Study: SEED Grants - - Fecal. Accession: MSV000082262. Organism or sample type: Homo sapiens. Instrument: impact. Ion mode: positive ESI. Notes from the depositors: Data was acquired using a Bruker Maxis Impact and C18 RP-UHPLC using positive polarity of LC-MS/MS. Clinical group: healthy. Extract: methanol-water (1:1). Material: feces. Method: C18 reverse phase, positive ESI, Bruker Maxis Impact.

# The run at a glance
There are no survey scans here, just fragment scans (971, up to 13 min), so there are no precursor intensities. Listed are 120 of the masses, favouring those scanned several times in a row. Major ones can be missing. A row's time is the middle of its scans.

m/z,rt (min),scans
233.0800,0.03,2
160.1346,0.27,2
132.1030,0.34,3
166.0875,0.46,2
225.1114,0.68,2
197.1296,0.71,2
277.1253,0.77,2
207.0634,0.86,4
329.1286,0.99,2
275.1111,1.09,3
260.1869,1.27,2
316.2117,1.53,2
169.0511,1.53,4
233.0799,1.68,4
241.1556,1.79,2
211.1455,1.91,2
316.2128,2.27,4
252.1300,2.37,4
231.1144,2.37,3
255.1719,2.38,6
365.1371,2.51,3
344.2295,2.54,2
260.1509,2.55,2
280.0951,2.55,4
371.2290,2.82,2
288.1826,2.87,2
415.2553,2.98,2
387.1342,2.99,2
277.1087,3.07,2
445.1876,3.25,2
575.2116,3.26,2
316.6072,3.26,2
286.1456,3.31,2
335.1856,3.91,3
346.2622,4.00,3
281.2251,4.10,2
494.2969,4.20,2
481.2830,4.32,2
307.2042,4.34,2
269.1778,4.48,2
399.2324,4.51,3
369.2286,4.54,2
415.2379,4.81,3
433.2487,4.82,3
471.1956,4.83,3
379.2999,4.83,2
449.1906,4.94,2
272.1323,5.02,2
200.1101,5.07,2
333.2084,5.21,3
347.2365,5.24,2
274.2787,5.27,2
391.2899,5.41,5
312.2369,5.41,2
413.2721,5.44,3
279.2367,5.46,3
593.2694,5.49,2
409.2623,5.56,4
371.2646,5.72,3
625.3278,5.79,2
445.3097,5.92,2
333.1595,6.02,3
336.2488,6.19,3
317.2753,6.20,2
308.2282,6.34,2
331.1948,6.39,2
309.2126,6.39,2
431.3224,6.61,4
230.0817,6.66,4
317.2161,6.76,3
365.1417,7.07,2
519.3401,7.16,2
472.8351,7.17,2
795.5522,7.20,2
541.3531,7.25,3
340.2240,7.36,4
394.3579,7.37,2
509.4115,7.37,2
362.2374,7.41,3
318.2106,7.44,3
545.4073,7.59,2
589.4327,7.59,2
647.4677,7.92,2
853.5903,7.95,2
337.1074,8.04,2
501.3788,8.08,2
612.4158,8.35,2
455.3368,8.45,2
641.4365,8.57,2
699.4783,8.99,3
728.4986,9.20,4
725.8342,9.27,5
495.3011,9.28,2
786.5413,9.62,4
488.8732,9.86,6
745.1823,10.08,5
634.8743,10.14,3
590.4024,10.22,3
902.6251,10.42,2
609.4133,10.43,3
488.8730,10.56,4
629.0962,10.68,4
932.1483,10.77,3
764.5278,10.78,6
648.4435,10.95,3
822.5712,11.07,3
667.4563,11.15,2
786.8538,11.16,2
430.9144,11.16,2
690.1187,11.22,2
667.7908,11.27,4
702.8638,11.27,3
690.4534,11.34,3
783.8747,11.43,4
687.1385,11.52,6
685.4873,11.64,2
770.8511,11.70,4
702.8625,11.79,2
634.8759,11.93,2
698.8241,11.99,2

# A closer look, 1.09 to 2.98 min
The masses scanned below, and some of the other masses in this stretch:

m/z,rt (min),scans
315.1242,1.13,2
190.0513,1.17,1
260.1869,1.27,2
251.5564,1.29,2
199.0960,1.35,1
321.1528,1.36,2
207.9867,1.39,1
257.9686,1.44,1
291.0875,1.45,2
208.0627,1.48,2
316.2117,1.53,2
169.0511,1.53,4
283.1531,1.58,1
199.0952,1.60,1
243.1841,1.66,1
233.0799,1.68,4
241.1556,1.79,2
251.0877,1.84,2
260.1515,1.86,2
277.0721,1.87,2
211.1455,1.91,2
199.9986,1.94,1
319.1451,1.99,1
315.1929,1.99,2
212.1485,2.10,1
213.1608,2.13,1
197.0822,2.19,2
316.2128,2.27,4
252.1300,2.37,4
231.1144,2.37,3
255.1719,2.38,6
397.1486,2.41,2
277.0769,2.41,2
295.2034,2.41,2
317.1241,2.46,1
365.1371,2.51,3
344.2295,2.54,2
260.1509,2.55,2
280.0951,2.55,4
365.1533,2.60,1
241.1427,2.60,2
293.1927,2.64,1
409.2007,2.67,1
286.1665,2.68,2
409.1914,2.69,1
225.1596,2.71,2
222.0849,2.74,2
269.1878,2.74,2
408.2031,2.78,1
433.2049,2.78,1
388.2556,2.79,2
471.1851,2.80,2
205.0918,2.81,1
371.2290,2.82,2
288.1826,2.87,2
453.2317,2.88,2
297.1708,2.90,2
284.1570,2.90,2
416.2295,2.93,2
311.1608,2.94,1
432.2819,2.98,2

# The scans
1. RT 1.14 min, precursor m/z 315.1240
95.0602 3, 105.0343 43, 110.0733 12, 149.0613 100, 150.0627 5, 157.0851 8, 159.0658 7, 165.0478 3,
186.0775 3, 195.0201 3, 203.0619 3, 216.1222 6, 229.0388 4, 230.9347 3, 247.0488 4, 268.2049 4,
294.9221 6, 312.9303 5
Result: [M+H]+ of C18H18O5; best candidate, uncertain: Diethylene glycol dibenzoate, O=C(OCCOCCOC(=O)c1ccccc1)c1ccccc1.
Candidates for C18H18O5 [M+H]+, with the chance of each:
- Diethylene glycol dibenzoate, O=C(OCCOCCOC(=O)c1ccccc1)c1ccccc1 (60%)
- not listed (40%)
Annotated peaks:
- m/z 159.0658 C7H11O4+
- m/z 157.0851 C8H13O3+
- m/z 149.0613 C9H9O2+
- m/z 105.0343 C7H5O+

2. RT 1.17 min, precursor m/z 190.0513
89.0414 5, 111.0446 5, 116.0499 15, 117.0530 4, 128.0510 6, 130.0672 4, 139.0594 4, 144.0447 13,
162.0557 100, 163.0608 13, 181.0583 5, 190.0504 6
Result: [M+H]+ of C10H7NO3, probably Kynurenic acid, O=C(O)c1cc(=O)c2ccccc2[nH]1. Class: Quinolines and derivatives.
Candidates for C10H7NO3 [M+H]+, with the chance of each:
- Kynurenic acid, O=C(O)c1cc(=O)c2ccccc2[nH]1 (78%)
- 8-hydroxy-2-quinolinecarboxylic acid, O=C(O)c1ccc2cccc(O)c2n1 (5%)
- not listed (17%)
Annotated peaks:
- m/z 190.0504 C10H8NO3+ (precursor)
- m/z 162.0557 C9H8NO2+ loss of CO
- m/z 144.0447 C9H6NO+ loss of CH2O2
- m/z 128.0510 C9H6N+ loss of CH2O3
- m/z 116.0499 C8H6N+ loss of C2H2O3

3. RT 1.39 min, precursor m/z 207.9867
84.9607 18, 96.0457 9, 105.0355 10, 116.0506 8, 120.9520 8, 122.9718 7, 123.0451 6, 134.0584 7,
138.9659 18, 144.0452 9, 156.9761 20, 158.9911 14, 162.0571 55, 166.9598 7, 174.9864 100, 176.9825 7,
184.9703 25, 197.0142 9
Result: Reads as inorganic or metal-containing ion. A better scan would help confirm this.

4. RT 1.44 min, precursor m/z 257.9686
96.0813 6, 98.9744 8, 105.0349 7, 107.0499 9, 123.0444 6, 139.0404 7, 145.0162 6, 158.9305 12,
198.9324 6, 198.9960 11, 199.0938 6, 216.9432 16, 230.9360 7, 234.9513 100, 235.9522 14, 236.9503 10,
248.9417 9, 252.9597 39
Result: Reads as inorganic or metal-containing ion.

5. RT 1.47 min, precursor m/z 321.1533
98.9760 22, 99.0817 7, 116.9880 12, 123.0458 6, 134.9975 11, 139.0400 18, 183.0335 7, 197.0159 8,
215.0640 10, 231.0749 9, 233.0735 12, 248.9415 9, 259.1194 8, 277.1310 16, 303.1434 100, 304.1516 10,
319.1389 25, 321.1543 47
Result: Mass differences fit H2O to 303.1434.

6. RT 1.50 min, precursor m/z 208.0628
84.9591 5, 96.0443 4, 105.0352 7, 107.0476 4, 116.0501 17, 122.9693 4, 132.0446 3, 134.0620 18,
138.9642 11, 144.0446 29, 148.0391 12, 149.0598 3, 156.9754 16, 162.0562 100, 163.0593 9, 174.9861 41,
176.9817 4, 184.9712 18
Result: Reads as calcium adduct ion (CaC7H15NO2Na+).

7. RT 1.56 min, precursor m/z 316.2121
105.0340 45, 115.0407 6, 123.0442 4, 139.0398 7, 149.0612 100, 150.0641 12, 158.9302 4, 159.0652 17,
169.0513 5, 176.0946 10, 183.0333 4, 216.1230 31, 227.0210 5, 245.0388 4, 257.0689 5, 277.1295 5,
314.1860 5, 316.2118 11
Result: [M+H]+ of C16H29NO5; a weak lead is COC(=O)CCC(=O)OCCN1C(C)(C)CC(O)CC1(C)C or something close to it.
Candidates for C16H29NO5 [M+H]+, with the chance of each:
- COC(=O)CCC(=O)OCCN1C(C)(C)CC(O)CC1(C)C (41%)
- C=C(CC(=O)OC)OOCCN1C(C)(C)CC(O)CC1(C)C (7%)
- COC(=O)CCC(=O)OCCN1C(C)(C)CCC(O)C1(C)C (5%)
- not listed (47%)
Annotated peaks:
- m/z 316.2118 C16H30NO5+ (precursor)
- m/z 216.1230 C10H18NO4+
- m/z 169.0513 C8H9O4+
- m/z 159.0652 C7H11O4+
- m/z 149.0612 C9H9O2+
- m/z 139.0398 C7H7O3+
- m/z 123.0442 C7H7O2+
- m/z 115.0407 C5H7O3+
- m/z 105.0340 C7H5O+

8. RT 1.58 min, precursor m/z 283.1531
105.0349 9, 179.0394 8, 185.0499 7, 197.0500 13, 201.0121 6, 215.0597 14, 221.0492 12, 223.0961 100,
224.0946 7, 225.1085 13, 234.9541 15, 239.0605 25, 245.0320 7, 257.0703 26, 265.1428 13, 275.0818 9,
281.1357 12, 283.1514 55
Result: Best ion formula, uncertain: C13H24NaO5+.
Annotated peaks:
- m/z 283.1514 C13H24NaO5+ (precursor)
- m/z 265.1428 C13H22NaO4+ loss of H2O
- m/z 225.1085 C10H18NaO4+ loss of C3H6O
- m/z 223.0961 C10H16NaO4+ loss of C3H8O
- m/z 105.0349 C7H5O+

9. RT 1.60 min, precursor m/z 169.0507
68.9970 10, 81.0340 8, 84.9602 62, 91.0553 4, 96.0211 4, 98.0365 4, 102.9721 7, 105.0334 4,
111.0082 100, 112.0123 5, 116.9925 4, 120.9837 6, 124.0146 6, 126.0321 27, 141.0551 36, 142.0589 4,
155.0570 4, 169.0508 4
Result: [M+H]+ of C8H8O4; best candidate, uncertain: 2,6-Dimethoxyquinone, COC1=CC(=O)C=C(OC)C1=O. Class: Organooxygen compounds.
Candidates for C8H8O4 [M+H]+, with the chance of each:
- 2,6-Dimethoxyquinone, COC1=CC(=O)C=C(OC)C1=O (59%)
- 2,5-Dimethoxy-1,4-benzoquinone, COC1=CC(=O)C(OC)=CC1=O (14%)
- 4,5-dimethoxycyclohexa-3,5-diene-1,2-dione, COC1=CC(=O)C(=O)C=C1OC (5%)
- 3,5-dimethoxycyclohexa-3,5-diene-1,2-dione, COC1=CC(=O)C(=O)C(OC)=C1 (4%)
- not listed (18%)
Annotated peaks:
- m/z 169.0508 C8H9O4+ (precursor)
- m/z 141.0551 C7H9O3+ loss of CO
- m/z 111.0082 C5H3O3+ loss of C3H6O
- m/z 81.0340 C5H5O+ loss of C3H4O3
- m/z 68.9970 C3HO2+

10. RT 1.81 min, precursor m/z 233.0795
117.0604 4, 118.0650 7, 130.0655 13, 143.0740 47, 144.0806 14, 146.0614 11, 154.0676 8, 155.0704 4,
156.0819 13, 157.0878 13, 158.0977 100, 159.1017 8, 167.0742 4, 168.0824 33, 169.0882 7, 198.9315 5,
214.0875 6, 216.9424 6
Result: Ion formula C11H14NaO4+; adduct and structure open. Another ion of the same compound would help confirm this. Much of the strong signal is not assigned to this ion.

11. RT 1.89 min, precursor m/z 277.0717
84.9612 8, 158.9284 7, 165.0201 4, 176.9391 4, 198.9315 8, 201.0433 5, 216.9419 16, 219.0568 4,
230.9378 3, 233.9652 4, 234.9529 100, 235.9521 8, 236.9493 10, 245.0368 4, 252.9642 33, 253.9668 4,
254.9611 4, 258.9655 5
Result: Reads as inorganic or metal-containing ion.

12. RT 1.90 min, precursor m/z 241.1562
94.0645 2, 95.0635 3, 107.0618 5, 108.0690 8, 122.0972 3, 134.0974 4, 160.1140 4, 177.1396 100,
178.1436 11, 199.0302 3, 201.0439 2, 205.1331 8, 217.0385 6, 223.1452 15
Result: Mass differences fit H2O to 223.1452, CH2O2 + H2O to 177.1396. Candidate ion formulas, none certain: C12H21N2O3+, score 0.82. Top candidate: [M+H]+ of C12H20N2O3. Assuming C12H21N2O3+: peaks explained: 223.1452 C12H19N2O2+, 205.1331 C12H17N2O+, 177.1396 C11H17N2+, 160.1140 C11H14N+, 134.0974 C9H12N+, 107.0618 C6H7N2+.

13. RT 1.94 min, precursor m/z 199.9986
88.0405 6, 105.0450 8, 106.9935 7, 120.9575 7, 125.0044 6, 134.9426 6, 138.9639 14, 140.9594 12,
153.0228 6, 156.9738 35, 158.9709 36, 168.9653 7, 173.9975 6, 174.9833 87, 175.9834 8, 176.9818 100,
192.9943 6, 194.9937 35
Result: Reads as inorganic or metal-containing ion.

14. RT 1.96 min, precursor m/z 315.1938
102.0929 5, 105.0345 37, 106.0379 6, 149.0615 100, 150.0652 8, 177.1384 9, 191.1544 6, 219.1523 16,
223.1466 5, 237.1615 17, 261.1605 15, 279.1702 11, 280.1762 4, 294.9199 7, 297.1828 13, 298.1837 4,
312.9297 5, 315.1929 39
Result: Mass differences fit H2O to 297.1828, 2 H2O to 279.1702, 3 H2O to 261.1605. Candidate ion formulas, none certain: C15H27N2O5+, score 0.23.

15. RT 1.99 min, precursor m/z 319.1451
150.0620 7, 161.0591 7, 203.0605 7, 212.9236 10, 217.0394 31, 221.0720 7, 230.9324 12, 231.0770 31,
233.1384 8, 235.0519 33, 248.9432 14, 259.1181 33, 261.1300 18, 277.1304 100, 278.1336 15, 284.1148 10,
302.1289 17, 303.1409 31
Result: Reads as metal adduct ion.

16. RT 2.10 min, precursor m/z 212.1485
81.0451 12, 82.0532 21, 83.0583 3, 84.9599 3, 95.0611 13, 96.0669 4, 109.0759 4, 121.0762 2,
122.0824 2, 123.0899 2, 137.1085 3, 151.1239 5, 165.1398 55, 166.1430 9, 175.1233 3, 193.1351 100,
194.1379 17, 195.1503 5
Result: C11H19N2O2+; most likely C11H18N2O2 as [M+H]+. No structure assigned. What was isolated is the M+1 isotope of that ion.

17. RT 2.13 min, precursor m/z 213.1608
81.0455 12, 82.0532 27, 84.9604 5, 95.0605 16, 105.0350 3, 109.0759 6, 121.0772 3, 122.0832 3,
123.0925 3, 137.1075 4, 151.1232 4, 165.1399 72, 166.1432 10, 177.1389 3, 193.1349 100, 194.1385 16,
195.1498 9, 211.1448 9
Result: C11H21N2O2+; most likely C11H20N2O2 as [M+H]+. No structure assigned.
Annotated peaks:
- m/z 195.1498 C11H19N2O+ loss of H2O
- m/z 165.1399 C10H17N2+ loss of CH4O2
- m/z 137.1075 C8H13N2+ loss of C3H8O2
- m/z 109.0759 C6H9N2+
- m/z 95.0605 C5H7N2+
- m/z 81.0455 C4H5N2+

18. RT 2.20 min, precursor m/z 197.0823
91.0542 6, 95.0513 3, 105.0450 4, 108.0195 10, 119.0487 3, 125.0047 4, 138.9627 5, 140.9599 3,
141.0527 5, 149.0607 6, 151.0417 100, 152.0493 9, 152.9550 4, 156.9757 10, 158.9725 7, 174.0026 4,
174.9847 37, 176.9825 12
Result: Best ion formula, uncertain: C10H13O4+. Much of the strong signal is not assigned to this ion.

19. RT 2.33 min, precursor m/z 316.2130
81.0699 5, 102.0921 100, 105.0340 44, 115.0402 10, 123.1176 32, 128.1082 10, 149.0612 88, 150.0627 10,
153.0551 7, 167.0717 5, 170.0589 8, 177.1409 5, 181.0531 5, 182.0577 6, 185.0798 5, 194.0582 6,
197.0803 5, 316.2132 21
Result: C16H30NO5+; most likely C16H29NO5 as [M+H]+. No structure assigned. A better scan would help confirm this.
Candidates for C16H29NO5 [M+H]+, with the chance of each:
- COC(=O)CCC(=O)OCCN1C(C)(C)CC(O)CC1(C)C (9%)
- CC1(C)CC(OC(=O)CCCC(=O)O)CC(C)(C)N1CCO (in silico) (3%)
- not listed (88%)
Annotated peaks:
- m/z 316.2132 C16H30NO5+ (precursor)
- m/z 185.0798 C9H13O4+
- m/z 167.0717 C9H11O3+
- m/z 153.0551 C8H9O3+
- m/z 149.0612 C9H9O2+
- m/z 128.1082 C7H14NO+
- m/z 123.1176 C9H15+
- m/z 115.0402 C5H7O3+
- m/z 105.0340 C7H5O+
- m/z 102.0921 C5H12NO+
- m/z 81.0699 C6H9+

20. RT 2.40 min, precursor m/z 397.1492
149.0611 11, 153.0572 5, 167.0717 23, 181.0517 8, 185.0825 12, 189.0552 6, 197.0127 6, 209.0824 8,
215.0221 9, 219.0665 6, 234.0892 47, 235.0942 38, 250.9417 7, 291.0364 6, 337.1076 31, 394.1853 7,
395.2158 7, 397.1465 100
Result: C17H26NaO9+; most likely C17H26O9 as [M+Na]+. No structure assigned. A better scan would help confirm this.
Candidates for C17H26O9 [M+Na]+, with the chance of each:
- Dihydrosyringin, COc1cc(CCCO)cc(OC)c1OC1OC(CO)C(O)C(O)C1O (17%)
- not listed (83%)
Annotated peaks:
- m/z 397.1465 C17H26NaO9+ (precursor)
- m/z 235.0942 C11H16NaO4+
- m/z 209.0824 C11H13O4+
- m/z 189.0552 C11H9O3+
- m/z 185.0825 C9H13O4+
- m/z 181.0517 C9H9O4+
- m/z 167.0717 C9H11O3+
- m/z 149.0611 C9H9O2+

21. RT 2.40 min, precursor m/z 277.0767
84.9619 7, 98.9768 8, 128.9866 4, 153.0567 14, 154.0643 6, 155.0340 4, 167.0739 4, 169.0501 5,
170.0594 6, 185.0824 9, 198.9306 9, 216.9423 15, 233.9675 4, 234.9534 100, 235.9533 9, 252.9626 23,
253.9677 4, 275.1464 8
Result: Ion formula C12H13N4O2S+; adduct and structure open. A better scan would help confirm this. Much of the strong signal is not assigned to this ion.

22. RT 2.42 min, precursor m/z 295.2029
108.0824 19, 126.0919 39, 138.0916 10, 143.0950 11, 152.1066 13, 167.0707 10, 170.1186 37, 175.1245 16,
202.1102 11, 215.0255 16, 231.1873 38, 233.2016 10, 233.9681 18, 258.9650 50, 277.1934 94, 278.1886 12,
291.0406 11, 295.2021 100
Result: Best ion formula, uncertain: C16H27N2O3+.
Annotated peaks:
- m/z 295.2021 C16H27N2O3+ (precursor)
- m/z 277.1934 C16H25N2O2+ loss of H2O
- m/z 233.2016 C15H25N2+ loss of CH2O3
- m/z 231.1873 C15H23N2+ loss of CH2O2 + H2O
- m/z 175.1245 C11H15N2+
- m/z 170.1186 C9H16NO2+
- m/z 167.0707 C9H11O3+
- m/z 152.1066 C9H14NO+
- m/z 138.0916 C8H12NO+
- m/z 126.0919 C7H12NO+
- m/z 108.0824 C7H10N+

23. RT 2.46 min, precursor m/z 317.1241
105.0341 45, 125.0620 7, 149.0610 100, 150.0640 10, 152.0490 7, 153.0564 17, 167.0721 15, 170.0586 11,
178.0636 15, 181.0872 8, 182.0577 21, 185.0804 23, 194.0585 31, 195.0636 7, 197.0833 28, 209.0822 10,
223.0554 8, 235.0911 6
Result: Best ion formula, uncertain: C14H21O8+. The call may need more than this one scan.
Annotated peaks:
- m/z 209.0822 C11H13O4+
- m/z 197.0833 C10H13O4+
- m/z 185.0804 C9H13O4+
- m/z 181.0872 C10H13O3+
- m/z 167.0721 C9H11O3+
- m/z 153.0564 C8H9O3+
- m/z 149.0610 C9H9O2+
- m/z 105.0341 C7H5O+

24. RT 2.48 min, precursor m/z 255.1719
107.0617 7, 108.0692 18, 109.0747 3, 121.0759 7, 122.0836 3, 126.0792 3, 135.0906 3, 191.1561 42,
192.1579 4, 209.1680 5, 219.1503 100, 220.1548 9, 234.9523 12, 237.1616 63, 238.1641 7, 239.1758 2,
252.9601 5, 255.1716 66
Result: C13H23N2O3+; most likely C13H22N2O3 as [M+H]+. No structure assigned.
Candidates for C13H22N2O3 [M+H]+, with the chance of each:
- O=C(O)CCCCCCCCC(O)c1cnc[nH]1 (in silico) (11%)
- not listed (89%)
Annotated peaks:
- m/z 255.1716 C13H23N2O3+ (precursor)
- m/z 237.1616 C13H21N2O2+ loss of H2O
- m/z 219.1503 C13H19N2O+ loss of 2 H2O
- m/z 191.1561 C12H19N2+ loss of CH2O2 + H2O
- m/z 121.0759 C7H9N2+
- m/z 107.0617 C6H7N2+

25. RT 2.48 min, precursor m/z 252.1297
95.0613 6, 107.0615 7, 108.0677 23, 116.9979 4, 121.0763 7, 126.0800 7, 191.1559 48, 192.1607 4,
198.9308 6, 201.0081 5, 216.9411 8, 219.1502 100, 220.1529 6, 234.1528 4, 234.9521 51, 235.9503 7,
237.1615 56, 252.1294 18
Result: Reads as inorganic or metal-containing ion. A better scan would help confirm this.

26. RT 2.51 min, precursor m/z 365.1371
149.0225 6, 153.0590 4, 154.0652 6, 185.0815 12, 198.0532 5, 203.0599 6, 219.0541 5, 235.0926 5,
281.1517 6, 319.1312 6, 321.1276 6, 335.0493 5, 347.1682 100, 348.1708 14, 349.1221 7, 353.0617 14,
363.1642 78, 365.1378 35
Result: Ion formula C20H22NaO5+; adduct and structure open. Another ion of the same compound would help confirm this. Much of the strong signal is not assigned to this ion.

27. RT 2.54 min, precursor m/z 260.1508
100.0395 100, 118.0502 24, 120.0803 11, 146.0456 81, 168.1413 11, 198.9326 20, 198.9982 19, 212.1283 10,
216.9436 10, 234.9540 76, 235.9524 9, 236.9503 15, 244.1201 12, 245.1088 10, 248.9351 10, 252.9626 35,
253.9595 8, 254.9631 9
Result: Best ion formula, uncertain: C12H22NO5+.
Annotated peaks:
- m/z 244.1201 C11H18NO5+ loss of CH4
- m/z 212.1283 C11H18NO3+ loss of CH4O2
- m/z 146.0456 C5H8NO4+
- m/z 120.0803 C8H10N+
- m/z 118.0502 C4H8NO3+
- m/z 100.0395 C4H6NO2+

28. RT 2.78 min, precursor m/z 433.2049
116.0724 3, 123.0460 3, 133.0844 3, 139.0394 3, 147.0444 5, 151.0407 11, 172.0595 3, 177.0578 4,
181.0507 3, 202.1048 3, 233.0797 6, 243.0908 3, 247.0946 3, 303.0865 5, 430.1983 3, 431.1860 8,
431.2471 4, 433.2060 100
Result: Best ion formula, uncertain: C18H34NaO10+. Another ion of the same compound would help confirm this.

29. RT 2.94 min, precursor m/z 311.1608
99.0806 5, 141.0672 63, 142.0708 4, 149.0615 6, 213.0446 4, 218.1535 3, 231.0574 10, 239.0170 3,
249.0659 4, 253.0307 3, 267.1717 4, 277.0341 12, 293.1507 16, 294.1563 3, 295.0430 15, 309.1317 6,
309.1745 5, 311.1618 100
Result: Mass differences fit H2O to 293.1507. Candidate ion formulas, none certain: C15H23N2O5+, score 0.65; C13H28O6P+, score 0.28. Top candidate: [M+H]+ of C15H22N2O5. Assuming C15H23N2O5+: assigned product ions: 293.1507 C15H21N2O4+, 267.1717 C14H23N2O3+, 218.1535 C14H20NO+, 149.0615 C9H9O2+, 141.0672 C6H9N2O2+, 99.0806 C6H11O+.

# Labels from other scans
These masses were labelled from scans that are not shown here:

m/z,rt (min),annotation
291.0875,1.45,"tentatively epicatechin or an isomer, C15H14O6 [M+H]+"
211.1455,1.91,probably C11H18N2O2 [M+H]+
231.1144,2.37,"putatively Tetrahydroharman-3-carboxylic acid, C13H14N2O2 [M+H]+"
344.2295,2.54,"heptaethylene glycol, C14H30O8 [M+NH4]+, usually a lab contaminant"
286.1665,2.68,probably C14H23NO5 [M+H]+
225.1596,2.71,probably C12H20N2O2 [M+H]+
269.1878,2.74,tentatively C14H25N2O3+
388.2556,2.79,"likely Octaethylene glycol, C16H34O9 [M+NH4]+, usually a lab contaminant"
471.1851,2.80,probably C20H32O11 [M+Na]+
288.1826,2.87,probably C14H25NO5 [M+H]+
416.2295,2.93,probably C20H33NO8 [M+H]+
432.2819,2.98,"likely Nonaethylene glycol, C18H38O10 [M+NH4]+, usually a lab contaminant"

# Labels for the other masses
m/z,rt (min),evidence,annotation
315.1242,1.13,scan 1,"tentatively Diethylene glycol dibenzoate, C18H18O5 [M+H]+, usually a lab contaminant"
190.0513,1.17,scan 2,"likely Kynurenic acid, C10H7NO3 [M+H]+"
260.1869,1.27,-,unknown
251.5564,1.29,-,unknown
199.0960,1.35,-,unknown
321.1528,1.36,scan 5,unknown
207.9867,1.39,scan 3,probably an inorganic or metal-containing ion
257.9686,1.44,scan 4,probably an inorganic or metal-containing ion
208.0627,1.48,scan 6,probably a calcium adduct ion
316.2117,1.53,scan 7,"tentatively COC(=O)CCC(=O)OCCN1C(C)(C)CC(O)CC1(C)C or an isomer, C16H29NO5 [M+H]+, usually a lab contaminant"
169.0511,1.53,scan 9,"tentatively 2,6-Dimethoxyquinone, C8H8O4 [M+H]+"
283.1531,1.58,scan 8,tentatively C13H24NaO5+
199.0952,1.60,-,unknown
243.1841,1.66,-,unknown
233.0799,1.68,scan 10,probably C11H14NaO4+ (the spectrum may be mixed)
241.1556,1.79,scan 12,unknown
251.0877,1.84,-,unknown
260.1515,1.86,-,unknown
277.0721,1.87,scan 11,probably an inorganic or metal-containing ion
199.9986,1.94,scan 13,probably an inorganic or metal-containing ion
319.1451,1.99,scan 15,probably a metal adduct ion
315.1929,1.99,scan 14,unknown
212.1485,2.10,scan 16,perhaps an isotope peak of C11H19N2O2+
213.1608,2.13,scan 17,probably C11H20N2O2 [M+H]+
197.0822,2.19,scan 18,tentatively C10H13O4+ (the spectrum may be mixed)
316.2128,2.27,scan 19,probably C16H29NO5 [M+H]+
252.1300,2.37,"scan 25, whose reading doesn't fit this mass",unknown
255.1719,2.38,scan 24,probably C13H22N2O3 [M+H]+
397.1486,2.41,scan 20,probably C17H26O9 [M+Na]+
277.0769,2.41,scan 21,probably C12H13N4O2S+ (the spectrum may be mixed)
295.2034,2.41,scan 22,tentatively C16H27N2O3+
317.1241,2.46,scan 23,tentatively C14H21O8+
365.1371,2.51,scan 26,probably C20H22NaO5+ (the spectrum may be mixed)
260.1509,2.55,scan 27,tentatively C12H22NO5+
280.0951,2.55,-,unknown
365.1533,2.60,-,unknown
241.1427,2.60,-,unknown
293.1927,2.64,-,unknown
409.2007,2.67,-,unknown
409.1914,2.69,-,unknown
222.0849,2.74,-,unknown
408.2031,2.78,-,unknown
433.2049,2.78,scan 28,tentatively C18H34NaO10+
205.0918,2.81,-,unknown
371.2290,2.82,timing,"probably [M+H]+ of the molecule that gives 388.2556 (likely Octaethylene glycol), usually a lab contaminant"
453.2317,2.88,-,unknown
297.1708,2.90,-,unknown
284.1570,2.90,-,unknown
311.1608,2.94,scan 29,unknown

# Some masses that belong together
- At 2.79 min, 2 masses probably come from one molecule, likely Octaethylene glycol (C16H34O9), usually a lab contaminant: 388.2556 [M+NH4]+ and 371.2290 [M+H]+.